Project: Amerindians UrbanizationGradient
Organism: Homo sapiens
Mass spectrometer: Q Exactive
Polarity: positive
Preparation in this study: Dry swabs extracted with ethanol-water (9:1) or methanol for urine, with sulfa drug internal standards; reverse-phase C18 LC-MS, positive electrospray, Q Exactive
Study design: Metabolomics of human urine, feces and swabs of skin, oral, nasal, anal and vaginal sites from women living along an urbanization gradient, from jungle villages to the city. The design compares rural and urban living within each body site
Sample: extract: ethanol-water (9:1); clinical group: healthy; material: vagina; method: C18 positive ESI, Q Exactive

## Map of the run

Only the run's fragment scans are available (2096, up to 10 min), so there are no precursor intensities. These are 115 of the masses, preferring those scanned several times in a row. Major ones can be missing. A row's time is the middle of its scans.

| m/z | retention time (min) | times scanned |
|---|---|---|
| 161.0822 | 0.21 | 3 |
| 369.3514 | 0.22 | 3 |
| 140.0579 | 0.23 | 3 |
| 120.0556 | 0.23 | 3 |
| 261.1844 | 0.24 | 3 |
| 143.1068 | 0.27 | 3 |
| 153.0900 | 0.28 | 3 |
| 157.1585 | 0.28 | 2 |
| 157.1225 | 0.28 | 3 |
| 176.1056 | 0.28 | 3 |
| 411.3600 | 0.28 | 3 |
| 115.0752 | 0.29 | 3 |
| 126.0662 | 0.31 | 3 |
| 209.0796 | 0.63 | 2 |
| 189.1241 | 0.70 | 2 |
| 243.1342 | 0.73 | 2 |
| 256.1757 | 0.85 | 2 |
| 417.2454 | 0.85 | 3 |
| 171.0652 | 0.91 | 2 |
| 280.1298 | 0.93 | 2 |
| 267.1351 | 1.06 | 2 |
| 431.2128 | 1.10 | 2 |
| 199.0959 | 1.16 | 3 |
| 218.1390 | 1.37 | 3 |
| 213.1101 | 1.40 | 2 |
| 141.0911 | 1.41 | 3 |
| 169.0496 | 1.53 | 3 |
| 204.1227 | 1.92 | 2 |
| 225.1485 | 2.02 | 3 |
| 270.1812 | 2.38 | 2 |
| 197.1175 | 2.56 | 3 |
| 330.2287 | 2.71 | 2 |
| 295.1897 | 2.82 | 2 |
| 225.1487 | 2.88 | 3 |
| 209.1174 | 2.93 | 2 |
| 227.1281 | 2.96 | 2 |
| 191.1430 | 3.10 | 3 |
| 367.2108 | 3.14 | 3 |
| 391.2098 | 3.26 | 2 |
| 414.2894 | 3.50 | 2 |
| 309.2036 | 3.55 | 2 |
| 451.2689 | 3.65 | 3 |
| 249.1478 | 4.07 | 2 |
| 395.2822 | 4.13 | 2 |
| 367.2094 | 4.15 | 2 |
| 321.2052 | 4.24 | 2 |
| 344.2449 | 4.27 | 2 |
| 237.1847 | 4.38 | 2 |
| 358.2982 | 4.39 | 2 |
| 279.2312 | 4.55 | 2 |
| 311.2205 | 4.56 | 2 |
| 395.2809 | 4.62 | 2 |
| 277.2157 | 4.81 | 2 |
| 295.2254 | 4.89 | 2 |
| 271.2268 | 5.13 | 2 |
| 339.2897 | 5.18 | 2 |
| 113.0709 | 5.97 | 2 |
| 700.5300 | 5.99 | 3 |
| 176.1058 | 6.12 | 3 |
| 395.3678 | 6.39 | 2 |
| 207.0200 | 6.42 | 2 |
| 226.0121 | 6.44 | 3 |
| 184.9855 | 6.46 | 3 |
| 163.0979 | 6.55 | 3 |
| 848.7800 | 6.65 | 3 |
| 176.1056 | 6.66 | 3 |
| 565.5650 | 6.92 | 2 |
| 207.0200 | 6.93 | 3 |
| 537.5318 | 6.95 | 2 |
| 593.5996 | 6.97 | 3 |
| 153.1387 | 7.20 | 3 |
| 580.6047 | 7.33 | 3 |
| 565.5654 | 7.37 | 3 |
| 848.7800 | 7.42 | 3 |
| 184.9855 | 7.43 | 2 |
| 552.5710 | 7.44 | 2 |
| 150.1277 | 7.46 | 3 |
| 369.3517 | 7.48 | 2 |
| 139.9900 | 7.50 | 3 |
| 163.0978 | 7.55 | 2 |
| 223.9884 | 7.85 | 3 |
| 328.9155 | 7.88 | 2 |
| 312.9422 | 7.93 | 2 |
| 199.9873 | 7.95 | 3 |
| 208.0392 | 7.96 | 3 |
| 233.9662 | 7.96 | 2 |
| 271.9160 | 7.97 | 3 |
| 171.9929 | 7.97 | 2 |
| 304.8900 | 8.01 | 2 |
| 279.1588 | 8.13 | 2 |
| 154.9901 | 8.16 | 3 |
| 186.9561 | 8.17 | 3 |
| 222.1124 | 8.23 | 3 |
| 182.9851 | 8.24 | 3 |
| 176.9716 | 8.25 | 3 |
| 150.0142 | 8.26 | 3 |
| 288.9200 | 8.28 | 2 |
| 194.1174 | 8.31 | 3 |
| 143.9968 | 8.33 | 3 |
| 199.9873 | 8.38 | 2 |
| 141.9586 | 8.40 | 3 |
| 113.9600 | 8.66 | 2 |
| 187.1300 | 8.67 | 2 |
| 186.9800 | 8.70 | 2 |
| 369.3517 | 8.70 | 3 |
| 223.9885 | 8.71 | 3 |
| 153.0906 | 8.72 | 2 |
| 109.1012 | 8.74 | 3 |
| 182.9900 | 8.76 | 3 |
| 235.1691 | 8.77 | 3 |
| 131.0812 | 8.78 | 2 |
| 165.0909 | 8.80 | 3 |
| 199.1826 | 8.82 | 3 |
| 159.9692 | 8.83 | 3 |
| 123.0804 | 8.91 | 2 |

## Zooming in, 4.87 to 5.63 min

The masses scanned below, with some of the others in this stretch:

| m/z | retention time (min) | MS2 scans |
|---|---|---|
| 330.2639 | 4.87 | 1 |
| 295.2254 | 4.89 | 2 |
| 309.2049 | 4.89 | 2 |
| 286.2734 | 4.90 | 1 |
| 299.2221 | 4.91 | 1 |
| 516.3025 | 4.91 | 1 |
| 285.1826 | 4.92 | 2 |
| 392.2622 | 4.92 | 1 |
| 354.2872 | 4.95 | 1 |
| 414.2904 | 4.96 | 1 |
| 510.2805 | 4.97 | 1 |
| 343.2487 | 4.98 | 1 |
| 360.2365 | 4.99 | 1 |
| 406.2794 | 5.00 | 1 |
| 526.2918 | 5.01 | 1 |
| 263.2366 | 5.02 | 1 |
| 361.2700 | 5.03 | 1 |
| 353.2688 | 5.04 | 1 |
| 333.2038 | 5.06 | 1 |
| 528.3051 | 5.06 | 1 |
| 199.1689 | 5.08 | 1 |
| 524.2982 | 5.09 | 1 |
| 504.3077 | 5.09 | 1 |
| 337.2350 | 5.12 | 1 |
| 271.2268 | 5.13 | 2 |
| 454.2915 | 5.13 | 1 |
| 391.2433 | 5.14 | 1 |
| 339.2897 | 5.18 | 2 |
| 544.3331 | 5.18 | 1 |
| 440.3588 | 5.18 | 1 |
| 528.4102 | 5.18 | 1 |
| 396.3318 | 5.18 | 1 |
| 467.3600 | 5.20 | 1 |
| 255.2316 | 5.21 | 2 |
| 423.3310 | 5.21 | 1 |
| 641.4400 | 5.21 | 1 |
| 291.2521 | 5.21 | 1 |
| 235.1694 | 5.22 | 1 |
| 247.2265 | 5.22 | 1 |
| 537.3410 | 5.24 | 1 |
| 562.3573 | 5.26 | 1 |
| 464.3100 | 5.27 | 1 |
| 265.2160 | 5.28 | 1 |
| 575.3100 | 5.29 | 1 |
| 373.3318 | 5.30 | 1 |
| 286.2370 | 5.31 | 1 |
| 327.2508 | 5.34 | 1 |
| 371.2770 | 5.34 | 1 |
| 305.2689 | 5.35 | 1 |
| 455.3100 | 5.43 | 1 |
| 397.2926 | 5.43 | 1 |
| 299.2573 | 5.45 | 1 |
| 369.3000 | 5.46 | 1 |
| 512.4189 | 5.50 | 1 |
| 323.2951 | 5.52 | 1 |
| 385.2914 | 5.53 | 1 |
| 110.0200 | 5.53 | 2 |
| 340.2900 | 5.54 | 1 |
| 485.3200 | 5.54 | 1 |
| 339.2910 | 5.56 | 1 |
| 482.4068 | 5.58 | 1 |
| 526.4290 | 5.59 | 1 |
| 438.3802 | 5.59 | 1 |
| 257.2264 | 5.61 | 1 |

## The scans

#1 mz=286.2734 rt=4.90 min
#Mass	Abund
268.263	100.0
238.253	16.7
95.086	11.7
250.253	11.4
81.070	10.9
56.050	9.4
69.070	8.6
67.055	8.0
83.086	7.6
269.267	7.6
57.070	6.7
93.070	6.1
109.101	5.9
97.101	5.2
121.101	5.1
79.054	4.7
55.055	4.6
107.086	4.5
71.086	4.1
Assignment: Ion C17H36NO2+, likely [M+H]+ of C17H35NO2; structure open. Confidence 0.96.
Peak assignments:
268.263: C17H34NO+ (loss of H2O)
250.253: C17H32N+ (loss of 2 H2O)
238.253: C16H32N+ (loss of CH4O2)
109.101: C8H13+
107.086: C8H11+
97.101: C7H13+
95.086: C7H11+
93.070: C7H9+
83.086: C6H11+
81.070: C6H9+
79.054: C6H7+
71.086: C5H11+
69.070: C5H9+
67.055: C5H7+
57.070: C4H9+
56.050: C3H6N+
55.055: C4H7+

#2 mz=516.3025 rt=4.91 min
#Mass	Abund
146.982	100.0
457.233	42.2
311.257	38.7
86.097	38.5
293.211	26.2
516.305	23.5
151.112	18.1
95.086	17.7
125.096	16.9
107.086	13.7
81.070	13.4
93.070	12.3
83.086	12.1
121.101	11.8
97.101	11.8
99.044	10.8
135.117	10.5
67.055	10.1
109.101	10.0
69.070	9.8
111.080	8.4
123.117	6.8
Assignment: Ion formula probably C26H46NO7S+. This spectrum alone may not be enough to confirm it. Confidence 0.57.
Peak assignments:
516.305: C26H46NO7S+ precursor
311.257: C19H35O3+
293.211: C18H29O3+
151.112: C10H15O+
135.117: C10H15+
123.117: C9H15+
111.080: C7H11O+
109.101: C8H13+
107.086: C8H11+
99.044: C5H7O2+
97.101: C7H13+
95.086: C7H11+
93.070: C7H9+
86.097: C5H12N+
83.086: C6H11+
81.070: C6H9+
69.070: C5H9+
67.055: C5H7+

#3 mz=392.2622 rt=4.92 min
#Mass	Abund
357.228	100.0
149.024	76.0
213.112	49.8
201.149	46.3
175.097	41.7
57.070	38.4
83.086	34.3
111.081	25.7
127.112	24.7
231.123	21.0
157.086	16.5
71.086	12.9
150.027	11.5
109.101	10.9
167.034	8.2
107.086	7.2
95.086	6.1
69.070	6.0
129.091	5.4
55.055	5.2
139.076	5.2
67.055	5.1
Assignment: Ion formula probably C19H38NO7+.
Peak assignments:
357.228: C19H33O6+ (loss of H2O + NH3)
231.123: C11H19O5+
213.112: C11H17O4+
201.149: C11H21O3+
175.097: C8H15O4+
167.034: C8H7O4+
157.086: C8H13O3+
149.024: C8H5O3+
139.076: C8H11O2+
129.091: C7H13O2+
127.112: C8H15O+
111.081: C7H11O+
109.101: C8H13+
107.086: C8H11+
95.086: C7H11+
83.086: C6H11+
71.086: C5H11+
69.070: C5H9+
67.055: C5H7+
57.070: C4H9+
55.055: C4H7+

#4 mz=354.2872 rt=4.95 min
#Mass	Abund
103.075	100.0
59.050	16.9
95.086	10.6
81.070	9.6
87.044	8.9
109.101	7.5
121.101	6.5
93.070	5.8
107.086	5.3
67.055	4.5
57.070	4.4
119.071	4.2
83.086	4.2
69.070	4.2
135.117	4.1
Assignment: Ion C17H40NO6+, likely [M+NH4]+ of C17H36O6; structure open. A better scan would help confirm this. Confidence 0.79.
Possible structures for C17H36O6 [M+NH4]+ (probability):
CCCCOCCOCCOCOCCOCCOCCCC: 0.34
something else: 0.66
Peak assignments:
135.117: C10H15+
119.071: C5H11O3+
109.101: C8H13+
107.086: C8H11+
103.075: C5H11O2+
95.086: C7H11+
93.070: C7H9+
87.044: C4H7O2+
83.086: C6H11+
81.070: C6H9+
69.070: C5H9+
67.055: C5H7+
59.050: C3H7O+
57.070: C4H9+

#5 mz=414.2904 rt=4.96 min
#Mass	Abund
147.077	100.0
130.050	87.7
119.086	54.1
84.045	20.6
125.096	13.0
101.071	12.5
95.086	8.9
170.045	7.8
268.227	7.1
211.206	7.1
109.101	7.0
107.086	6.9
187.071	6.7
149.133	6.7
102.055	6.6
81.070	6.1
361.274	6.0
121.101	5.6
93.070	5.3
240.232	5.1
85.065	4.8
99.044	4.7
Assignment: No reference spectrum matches. No confident formula. Small ions: 149.133 C11H17+, 147.077 C5H11N2O3+, 130.050 C5H8NO3+, 119.086 C9H11+, 109.101 C8H13+, 107.086 C8H11+, 102.055 C4H8NO2+, 101.071 C4H9N2O+, 95.086 C7H11+, 93.070 C7H9+, 84.045 C4H6NO+, 81.070 C6H9+.

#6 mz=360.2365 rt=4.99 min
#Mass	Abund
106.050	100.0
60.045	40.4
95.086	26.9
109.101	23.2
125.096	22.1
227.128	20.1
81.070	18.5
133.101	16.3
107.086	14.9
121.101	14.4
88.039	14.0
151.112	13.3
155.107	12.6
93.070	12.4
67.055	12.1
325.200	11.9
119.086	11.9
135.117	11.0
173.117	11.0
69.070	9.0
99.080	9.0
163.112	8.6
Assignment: Ion C18H34NO6+, likely [M+H]+ of C18H33NO6; structure open. Confidence 0.87.
Possible structures for C18H33NO6 [M+H]+ (probability):
O=C(O)CCCCCCCCCCCCCC(=O)NC(CO)C(=O)O (in silico): 0.13
something else: 0.87
Peak assignments:
325.200: C18H29O5+ (loss of H2O + NH3)
227.128: C12H19O4+
173.117: C9H17O3+
163.112: C11H15O+
155.107: C9H15O2+
151.112: C10H15O+
135.117: C10H15+
119.086: C9H11+
109.101: C8H13+
107.086: C8H11+
106.050: C3H8NO3+
99.080: C6H11O+
95.086: C7H11+
93.070: C7H9+
88.039: C3H6NO2+
81.070: C6H9+
69.070: C5H9+
67.055: C5H7+
60.045: C2H6NO+

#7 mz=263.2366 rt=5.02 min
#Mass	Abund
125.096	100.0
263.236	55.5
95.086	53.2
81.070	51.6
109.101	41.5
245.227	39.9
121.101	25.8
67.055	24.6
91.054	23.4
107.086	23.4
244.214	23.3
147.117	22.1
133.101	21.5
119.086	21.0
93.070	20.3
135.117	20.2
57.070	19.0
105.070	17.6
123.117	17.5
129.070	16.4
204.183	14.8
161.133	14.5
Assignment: The ion is C18H31O+. Confidence 1.00.
Peak assignments:
263.236: C18H31O+ precursor
245.227: C18H29+ (loss of H2O)
161.133: C12H17+
147.117: C11H15+
135.117: C10H15+
123.117: C9H15+
119.086: C9H11+
109.101: C8H13+
107.086: C8H11+
105.070: C8H9+
95.086: C7H11+
93.070: C7H9+
91.054: C7H7+
81.070: C6H9+
67.055: C5H7+
57.070: C4H9+

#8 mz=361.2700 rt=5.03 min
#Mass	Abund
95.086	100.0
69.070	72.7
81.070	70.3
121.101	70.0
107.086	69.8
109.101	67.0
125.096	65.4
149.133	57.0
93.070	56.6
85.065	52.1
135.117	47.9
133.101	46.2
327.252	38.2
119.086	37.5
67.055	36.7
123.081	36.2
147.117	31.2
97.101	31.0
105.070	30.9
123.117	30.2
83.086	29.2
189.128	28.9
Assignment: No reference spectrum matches. Formula candidates: C18H37N2O5+ 0.40. Small ions: 149.133 C11H17+, 147.117 C11H15+, 135.117 C10H15+, 123.117 C9H15+, 119.086 C9H11+, 109.101 C8H13+, 107.086 C8H11+, 105.070 C8H9+, 97.101 C7H13+, 95.086 C7H11+, 93.070 C7H9+, 83.086 C6H11+, 81.070 C6H9+, 69.070 C5H9+, 67.055 C5H7+.

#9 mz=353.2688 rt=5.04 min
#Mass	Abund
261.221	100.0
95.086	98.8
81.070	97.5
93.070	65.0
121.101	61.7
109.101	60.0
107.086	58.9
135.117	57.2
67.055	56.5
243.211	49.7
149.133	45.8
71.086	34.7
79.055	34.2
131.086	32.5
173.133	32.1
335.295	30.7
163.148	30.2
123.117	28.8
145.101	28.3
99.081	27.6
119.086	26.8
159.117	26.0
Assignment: A weak lead: MG 18:3, C21H36O4, [M+H]+. Confidence 0.57.
Peak assignments:
261.221: C18H29O+ (loss of C3H8O3)
243.211: C18H27+
173.133: C13H17+
163.148: C12H19+
159.117: C12H15+
149.133: C11H17+
145.101: C11H13+
135.117: C10H15+
131.086: C10H11+
123.117: C9H15+
119.086: C9H11+
109.101: C8H13+
107.086: C8H11+
99.081: C6H11O+
95.086: C7H11+
93.070: C7H9+
81.070: C6H9+
79.055: C6H7+
71.086: C5H11+
67.055: C5H7+

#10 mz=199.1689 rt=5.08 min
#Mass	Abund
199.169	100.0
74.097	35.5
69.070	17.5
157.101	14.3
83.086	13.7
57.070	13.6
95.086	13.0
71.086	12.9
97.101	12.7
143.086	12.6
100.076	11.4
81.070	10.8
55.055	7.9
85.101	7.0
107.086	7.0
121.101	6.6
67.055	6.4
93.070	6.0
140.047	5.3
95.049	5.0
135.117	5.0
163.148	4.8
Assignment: The ion is C12H23O2+. Confidence 1.00.
Peak assignments:
199.169: C12H23O2+ precursor
163.148: C12H19+ (loss of 2 H2O)
135.117: C10H15+
107.086: C8H11+
97.101: C7H13+
95.086: C7H11+
95.049: C6H7O+
93.070: C7H9+
85.101: C6H13+
83.086: C6H11+
81.070: C6H9+
71.086: C5H11+
69.070: C5H9+
67.055: C5H7+
57.070: C4H9+
55.055: C4H7+

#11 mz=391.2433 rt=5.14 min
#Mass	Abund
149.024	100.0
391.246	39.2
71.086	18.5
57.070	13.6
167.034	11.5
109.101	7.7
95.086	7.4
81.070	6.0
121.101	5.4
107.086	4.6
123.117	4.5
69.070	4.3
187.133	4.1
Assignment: Ion C21H36NaO5+, likely [M+Na]+ of C21H36O5; structure open. A better scan would help confirm this. Confidence 0.87.
Peak assignments:
391.246: C21H36NaO5+ precursor
187.133: C10H19O3+
167.034: C8H7O4+
149.024: C8H5O3+
123.117: C9H15+
109.101: C8H13+
107.086: C8H11+
95.086: C7H11+
81.070: C6H9+
71.086: C5H11+
69.070: C5H9+
57.070: C4H9+

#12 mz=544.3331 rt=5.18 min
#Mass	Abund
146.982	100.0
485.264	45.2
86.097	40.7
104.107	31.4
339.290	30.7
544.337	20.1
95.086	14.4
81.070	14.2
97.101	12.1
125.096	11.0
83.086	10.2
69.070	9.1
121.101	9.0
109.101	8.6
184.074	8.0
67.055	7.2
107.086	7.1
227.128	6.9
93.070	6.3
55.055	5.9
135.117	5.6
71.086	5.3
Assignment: Probably LPC 18:1, C26H52NO7P, as [M+Na]+. Confidence 0.88.
Peak assignments:
544.337: C26H52NNaO7P+ precursor
485.264: C23H43NaO7P+ (loss of C3H9N)
339.290: C21H39O3+
227.128: C12H19O4+
146.982: C2H5NaO4P+
135.117: C10H15+
109.101: C8H13+
107.086: C8H11+
104.107: C5H14NO+
97.101: C7H13+
95.086: C7H11+
93.070: C7H9+
86.097: C5H12N+
83.086: C6H11+
81.070: C6H9+
71.086: C5H11+
69.070: C5H9+
67.055: C5H7+
55.055: C4H7+

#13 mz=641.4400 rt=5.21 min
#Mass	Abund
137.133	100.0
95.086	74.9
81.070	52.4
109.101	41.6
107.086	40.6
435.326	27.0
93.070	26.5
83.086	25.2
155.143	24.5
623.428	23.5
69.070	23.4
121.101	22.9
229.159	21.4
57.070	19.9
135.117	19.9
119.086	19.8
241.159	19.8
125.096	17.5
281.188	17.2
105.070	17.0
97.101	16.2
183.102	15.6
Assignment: Ion formula probably C39H61O7+. This ion alone may not settle the call. Confidence 0.87.
Peak assignments:
623.428: C39H59O6+ (loss of H2O)
435.326: C30H43O2+
281.188: C20H25O+
241.159: C17H21O+
229.159: C16H21O+
183.102: C10H15O3+
155.143: C10H19O+
137.133: C10H17+
135.117: C10H15+
119.086: C9H11+
109.101: C8H13+
107.086: C8H11+
105.070: C8H9+
97.101: C7H13+
95.086: C7H11+
93.070: C7H9+
83.086: C6H11+
81.070: C6H9+
69.070: C5H9+
57.070: C4H9+

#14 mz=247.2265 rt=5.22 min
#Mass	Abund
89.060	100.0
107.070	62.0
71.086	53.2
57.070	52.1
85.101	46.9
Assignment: [M+H]+ of C14H30O3; a weak lead is 2-(2-decoxyethoxy)ethanol, CCCCCCCCCCOCCOCCO or something close to it. Confidence 0.69.
Peak assignments:
107.070: C4H11O3+
85.101: C6H13+
71.086: C5H11+
57.070: C4H9+

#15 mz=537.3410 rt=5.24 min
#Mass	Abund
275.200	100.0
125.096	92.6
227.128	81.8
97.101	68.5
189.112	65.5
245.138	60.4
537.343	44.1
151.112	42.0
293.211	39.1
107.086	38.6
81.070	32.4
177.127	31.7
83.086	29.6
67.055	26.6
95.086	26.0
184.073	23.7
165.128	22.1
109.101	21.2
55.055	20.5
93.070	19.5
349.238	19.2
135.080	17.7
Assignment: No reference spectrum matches. Formula candidates: C30H49O8+ 0.76. If right, neutral C30H48O8, [M+H]+. If C30H49O8+: assigned ions: 349.238 C21H33O4+, 293.211 C18H29O3+, 275.200 C18H27O2+, 245.138 C12H21O5+, 227.128 C12H19O4+, 189.112 C9H17O4+, 177.127 C12H17O+, 165.128 C11H17O+, 151.112 C10H15O+, 135.080 C9H11O+, 109.101 C8H13+, 107.086 C8H11+, 97.101 C7H13+, 95.086 C7H11+, 93.070 C7H9+, 83.086 C6H11+, 81.070 C6H9+, 67.055 C5H7+, 55.055 C4H7+.

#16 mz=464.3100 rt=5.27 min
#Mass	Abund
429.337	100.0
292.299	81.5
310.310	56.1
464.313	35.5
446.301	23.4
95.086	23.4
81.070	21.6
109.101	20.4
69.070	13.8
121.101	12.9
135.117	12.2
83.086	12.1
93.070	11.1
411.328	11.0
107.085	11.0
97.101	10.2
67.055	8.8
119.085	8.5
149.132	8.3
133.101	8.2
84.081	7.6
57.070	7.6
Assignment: Ion formula probably C23H47NO6P+. Confidence 0.85. Likely class: Glycerophospholipids. A better scan would help confirm this.
Peak assignments:
464.313: C23H47NO6P+ precursor
446.301: C23H45NO5P+ (loss of H2O)
310.310: C20H40NO+
292.299: C20H38N+
149.132: C11H17+
135.117: C10H15+
119.085: C9H11+
109.101: C8H13+
107.085: C8H11+
97.101: C7H13+
95.086: C7H11+
93.070: C7H9+
84.081: C5H10N+
83.086: C6H11+
81.070: C6H9+
69.070: C5H9+
67.055: C5H7+
57.070: C4H9+

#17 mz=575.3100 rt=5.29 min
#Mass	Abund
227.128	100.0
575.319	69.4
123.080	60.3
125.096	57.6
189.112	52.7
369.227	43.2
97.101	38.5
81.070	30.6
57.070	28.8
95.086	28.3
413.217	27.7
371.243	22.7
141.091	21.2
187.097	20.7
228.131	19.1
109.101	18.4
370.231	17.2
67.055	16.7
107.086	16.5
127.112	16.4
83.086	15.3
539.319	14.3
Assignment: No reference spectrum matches. No confident formula. Small ions: 109.101 C8H13+, 107.086 C8H11+, 97.101 C7H13+, 95.086 C7H11+, 83.086 C6H11+, 81.070 C6H9+, 67.055 C5H7+, 57.070 C4H9+.

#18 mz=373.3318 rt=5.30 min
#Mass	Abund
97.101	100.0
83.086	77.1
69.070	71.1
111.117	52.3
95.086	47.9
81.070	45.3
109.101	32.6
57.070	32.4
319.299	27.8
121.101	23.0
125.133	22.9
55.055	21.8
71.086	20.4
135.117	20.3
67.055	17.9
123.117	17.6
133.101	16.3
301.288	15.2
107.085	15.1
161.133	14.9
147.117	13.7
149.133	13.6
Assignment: [M+H]+ of C22H44O4; a weak lead is 11,14-dihydroxydocosanoic acid, CCCCCCCCC(O)CCC(O)CCCCCCCCCC(=O)O or something close to it. Confidence 0.51.
Peak assignments:
319.299: C22H39O+ (loss of 3 H2O)
301.288: C22H37+
161.133: C12H17+
149.133: C11H17+
147.117: C11H15+
135.117: C10H15+
125.133: C9H17+
123.117: C9H15+
111.117: C8H15+
109.101: C8H13+
107.085: C8H11+
97.101: C7H13+
95.086: C7H11+
83.086: C6H11+
81.070: C6H9+
71.086: C5H11+
69.070: C5H9+
67.055: C5H7+
57.070: C4H9+
55.055: C4H7+

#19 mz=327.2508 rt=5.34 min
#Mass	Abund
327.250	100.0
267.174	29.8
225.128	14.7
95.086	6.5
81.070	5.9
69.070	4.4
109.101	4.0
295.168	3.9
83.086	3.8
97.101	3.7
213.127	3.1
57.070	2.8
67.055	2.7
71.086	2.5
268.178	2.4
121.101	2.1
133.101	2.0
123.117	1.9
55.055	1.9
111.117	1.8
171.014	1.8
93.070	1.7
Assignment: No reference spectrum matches. No confident formula. Small ions: 123.117 C9H15+, 111.117 C8H15+, 109.101 C8H13+, 97.101 C7H13+, 95.086 C7H11+, 93.070 C7H9+, 83.086 C6H11+, 81.070 C6H9+, 71.086 C5H11+, 69.070 C5H9+, 67.055 C5H7+, 57.070 C4H9+, 55.055 C4H7+.

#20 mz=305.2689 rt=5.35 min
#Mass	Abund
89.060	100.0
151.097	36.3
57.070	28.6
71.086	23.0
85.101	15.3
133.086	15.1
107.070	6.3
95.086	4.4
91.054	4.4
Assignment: [M+H]+ of C17H36O4; a weak lead is 2-[2-(2-undecoxyethoxy)ethoxy]ethanol, CCCCCCCCCCCOCCOCCOCCO or something close to it. Confidence 0.62.
Peak assignments:
151.097: C6H15O4+
107.070: C4H11O3+
95.086: C7H11+
91.054: C7H7+
85.101: C6H13+
71.086: C5H11+
57.070: C4H9+

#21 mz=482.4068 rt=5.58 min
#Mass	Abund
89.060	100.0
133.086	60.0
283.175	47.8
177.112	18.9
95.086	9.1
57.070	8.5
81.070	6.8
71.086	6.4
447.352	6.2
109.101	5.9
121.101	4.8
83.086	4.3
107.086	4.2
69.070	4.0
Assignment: Ion C25H56NO7+, likely [M+NH4]+ of C25H52O7; structure open. Confidence 0.84.
Possible structures for C25H52O7 [M+NH4]+ (probability):
CCCCCCCCCCCCCOCCOCCOCCOCCOCCOCCO: 0.13
CCCCCCCCCCCC(C)OCCOCCOCCOCCOCCOCCO (in silico): 0.07
something else: 0.80
Peak assignments:
283.175: C12H27O7+
109.101: C8H13+
107.086: C8H11+
95.086: C7H11+
83.086: C6H11+
81.070: C6H9+
71.086: C5H11+
69.070: C5H9+
57.070: C4H9+

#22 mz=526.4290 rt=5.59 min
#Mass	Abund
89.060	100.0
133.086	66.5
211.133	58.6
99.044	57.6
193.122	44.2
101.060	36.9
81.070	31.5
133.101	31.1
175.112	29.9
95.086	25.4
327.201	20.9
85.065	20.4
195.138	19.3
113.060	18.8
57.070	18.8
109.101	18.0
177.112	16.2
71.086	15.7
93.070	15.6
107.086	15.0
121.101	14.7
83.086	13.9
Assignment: Ion C27H60NO8+, likely [M+NH4]+ of C27H56O8; structure open. A better scan would help confirm this. Confidence 0.85.
Possible structures for C27H56O8 [M+NH4]+ (probability):
CCCCCCCCCCCCCOCCOCCOCCOCCOCCOCCOCCO: 0.15
CCCCCCCCCCCC(C)OCCOCCOCCOCCOCCOCCOCCO (in silico): 0.08
something else: 0.77
Peak assignments:
327.201: C14H31O8+
211.133: C12H19O3+
195.138: C12H19O2+
193.122: C12H17O2+
175.112: C12H15O+
113.060: C6H9O2+
109.101: C8H13+
107.086: C8H11+
101.060: C5H9O2+
99.044: C5H7O2+
95.086: C7H11+
93.070: C7H9+
85.065: C5H9O+
83.086: C6H11+
81.070: C6H9+
71.086: C5H11+
57.070: C4H9+

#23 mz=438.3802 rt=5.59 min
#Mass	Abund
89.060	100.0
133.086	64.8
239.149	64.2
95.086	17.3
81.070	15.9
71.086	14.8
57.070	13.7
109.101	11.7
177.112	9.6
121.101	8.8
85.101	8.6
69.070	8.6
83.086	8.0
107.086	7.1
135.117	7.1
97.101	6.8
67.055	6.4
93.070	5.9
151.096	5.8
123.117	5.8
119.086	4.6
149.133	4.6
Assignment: Ion formula probably C23H52NO6+. Confidence 0.64.
Possible structures for C23H48O6 [M+NH4]+ (probability):
2-[2-[2-[2-(2-tridecoxyethoxy)ethoxy]ethoxy]ethoxy]ethanol, CCCCCCCCCCCCCOCCOCCOCCOCCOCCO: 0.43
something else: 0.57
Peak assignments:
239.149: C10H23O6+
151.096: C6H15O4+
149.133: C11H17+
135.117: C10H15+
123.117: C9H15+
119.086: C9H11+
109.101: C8H13+
107.086: C8H11+
97.101: C7H13+
95.086: C7H11+
93.070: C7H9+
85.101: C6H13+
83.086: C6H11+
81.070: C6H9+
71.086: C5H11+
69.070: C5H9+
67.055: C5H7+
57.070: C4H9+

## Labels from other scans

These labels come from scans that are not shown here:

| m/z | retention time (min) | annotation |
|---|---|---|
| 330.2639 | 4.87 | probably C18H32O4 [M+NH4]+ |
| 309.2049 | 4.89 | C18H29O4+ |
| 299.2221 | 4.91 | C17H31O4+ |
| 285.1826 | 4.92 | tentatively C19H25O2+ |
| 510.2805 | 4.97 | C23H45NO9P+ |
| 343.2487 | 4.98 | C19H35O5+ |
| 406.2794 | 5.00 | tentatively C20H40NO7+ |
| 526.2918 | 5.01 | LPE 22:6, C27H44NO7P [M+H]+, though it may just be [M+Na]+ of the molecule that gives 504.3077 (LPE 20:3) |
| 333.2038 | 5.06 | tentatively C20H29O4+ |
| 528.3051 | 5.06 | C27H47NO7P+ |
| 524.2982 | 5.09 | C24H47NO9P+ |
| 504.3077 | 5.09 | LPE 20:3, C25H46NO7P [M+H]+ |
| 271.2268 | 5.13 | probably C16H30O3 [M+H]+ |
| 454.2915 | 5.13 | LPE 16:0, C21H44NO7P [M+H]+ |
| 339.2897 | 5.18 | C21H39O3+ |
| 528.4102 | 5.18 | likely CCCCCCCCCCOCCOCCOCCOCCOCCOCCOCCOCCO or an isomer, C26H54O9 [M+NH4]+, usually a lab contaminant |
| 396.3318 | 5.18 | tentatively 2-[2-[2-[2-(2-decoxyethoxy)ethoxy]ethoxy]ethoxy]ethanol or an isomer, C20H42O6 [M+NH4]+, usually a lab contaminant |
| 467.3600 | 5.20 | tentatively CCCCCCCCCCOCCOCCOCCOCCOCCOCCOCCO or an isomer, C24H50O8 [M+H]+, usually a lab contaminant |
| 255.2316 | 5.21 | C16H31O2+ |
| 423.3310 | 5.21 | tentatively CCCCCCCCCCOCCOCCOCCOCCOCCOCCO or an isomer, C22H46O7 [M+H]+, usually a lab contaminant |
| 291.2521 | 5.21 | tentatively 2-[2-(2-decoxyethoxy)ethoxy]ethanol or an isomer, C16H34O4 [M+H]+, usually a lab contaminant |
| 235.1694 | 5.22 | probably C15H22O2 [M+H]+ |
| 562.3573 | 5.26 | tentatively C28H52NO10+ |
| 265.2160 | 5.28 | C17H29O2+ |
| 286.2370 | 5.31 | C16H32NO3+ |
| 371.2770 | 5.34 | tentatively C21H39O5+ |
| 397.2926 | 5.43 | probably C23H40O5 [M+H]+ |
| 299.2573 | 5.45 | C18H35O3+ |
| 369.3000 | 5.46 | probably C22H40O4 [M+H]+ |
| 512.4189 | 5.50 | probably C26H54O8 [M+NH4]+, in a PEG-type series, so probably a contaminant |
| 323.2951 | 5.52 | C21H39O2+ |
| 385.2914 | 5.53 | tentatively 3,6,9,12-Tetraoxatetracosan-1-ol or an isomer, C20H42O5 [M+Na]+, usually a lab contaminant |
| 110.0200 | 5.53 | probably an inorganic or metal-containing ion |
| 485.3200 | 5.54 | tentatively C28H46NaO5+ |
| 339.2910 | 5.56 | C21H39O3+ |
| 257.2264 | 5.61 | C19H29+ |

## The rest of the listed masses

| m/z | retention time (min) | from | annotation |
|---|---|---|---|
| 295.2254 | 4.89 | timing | probably [M+H-H2O]+ of the molecule that gives 330.2639 (C18H32O4) |
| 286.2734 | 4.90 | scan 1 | probably C17H35NO2 [M+H]+ |
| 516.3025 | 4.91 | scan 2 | tentatively C26H46NO7S+ |
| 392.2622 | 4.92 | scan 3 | tentatively C19H38NO7+ |
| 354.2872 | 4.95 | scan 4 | probably C17H36O6 [M+NH4]+ |
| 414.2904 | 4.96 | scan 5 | not assigned |
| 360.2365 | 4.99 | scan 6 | probably C18H33NO6 [M+H]+ |
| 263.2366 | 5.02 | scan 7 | C18H31O+ |
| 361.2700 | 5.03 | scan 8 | not assigned |
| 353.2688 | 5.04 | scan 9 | tentatively MG 18:3, C21H36O4 [M+H]+ |
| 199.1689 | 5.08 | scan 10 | C12H23O2+ |
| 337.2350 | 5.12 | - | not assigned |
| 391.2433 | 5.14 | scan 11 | probably C21H36O5 [M+Na]+ |
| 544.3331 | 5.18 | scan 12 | likely LPC 18:1, C26H52NO7P [M+Na]+ |
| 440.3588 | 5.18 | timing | probably [M+NH4]+ of the molecule that gives 423.3310 (tentatively CCCCCCCCCCOCCOCCOCCOCCOCCOCCO or an isomer), usually a lab contaminant |
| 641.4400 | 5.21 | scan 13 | tentatively C39H61O7+ |
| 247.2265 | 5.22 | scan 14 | tentatively 2-(2-decoxyethoxy)ethanol or an isomer, C14H30O3 [M+H]+, usually a lab contaminant |
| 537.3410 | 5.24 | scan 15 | not assigned |
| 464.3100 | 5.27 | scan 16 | tentatively C23H47NO6P+ |
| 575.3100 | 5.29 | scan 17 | not assigned |
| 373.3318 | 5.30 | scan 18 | tentatively 11,14-dihydroxydocosanoic acid or an isomer, C22H44O4 [M+H]+ |
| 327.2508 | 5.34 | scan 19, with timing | probably [M+Na]+ of the molecule that gives 305.2689 (tentatively 2-[2-(2-undecoxyethoxy)ethoxy]ethanol or an isomer), usually a lab contaminant |
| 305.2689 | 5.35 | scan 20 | tentatively 2-[2-(2-undecoxyethoxy)ethoxy]ethanol or an isomer, C17H36O4 [M+H]+, usually a lab contaminant |
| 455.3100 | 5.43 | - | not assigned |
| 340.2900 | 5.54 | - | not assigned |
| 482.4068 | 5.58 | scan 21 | probably C25H52O7 [M+NH4]+ |
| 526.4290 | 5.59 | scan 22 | probably C27H56O8 [M+NH4]+ |
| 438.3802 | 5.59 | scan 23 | tentatively C23H52NO6+ |

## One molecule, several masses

- At 4.87 min, 2 masses probably come from one molecule, C18H32O4: 330.2639 [M+NH4]+ and 295.2254 [M+H-H2O]+.
- At 5.21 min, 2 masses probably come from one molecule, tentatively CCCCCCCCCCOCCOCCOCCOCCOCCOCCO or an isomer (C22H46O7), usually a lab contaminant: 423.3310 [M+H]+ and 440.3588 [M+NH4]+.
- At 5.35 min, 2 masses probably come from one molecule, tentatively 2-[2-(2-undecoxyethoxy)ethoxy]ethanol or an isomer (C17H36O4), usually a lab contaminant: 305.2689 [M+H]+ and 327.2508 [M+Na]+.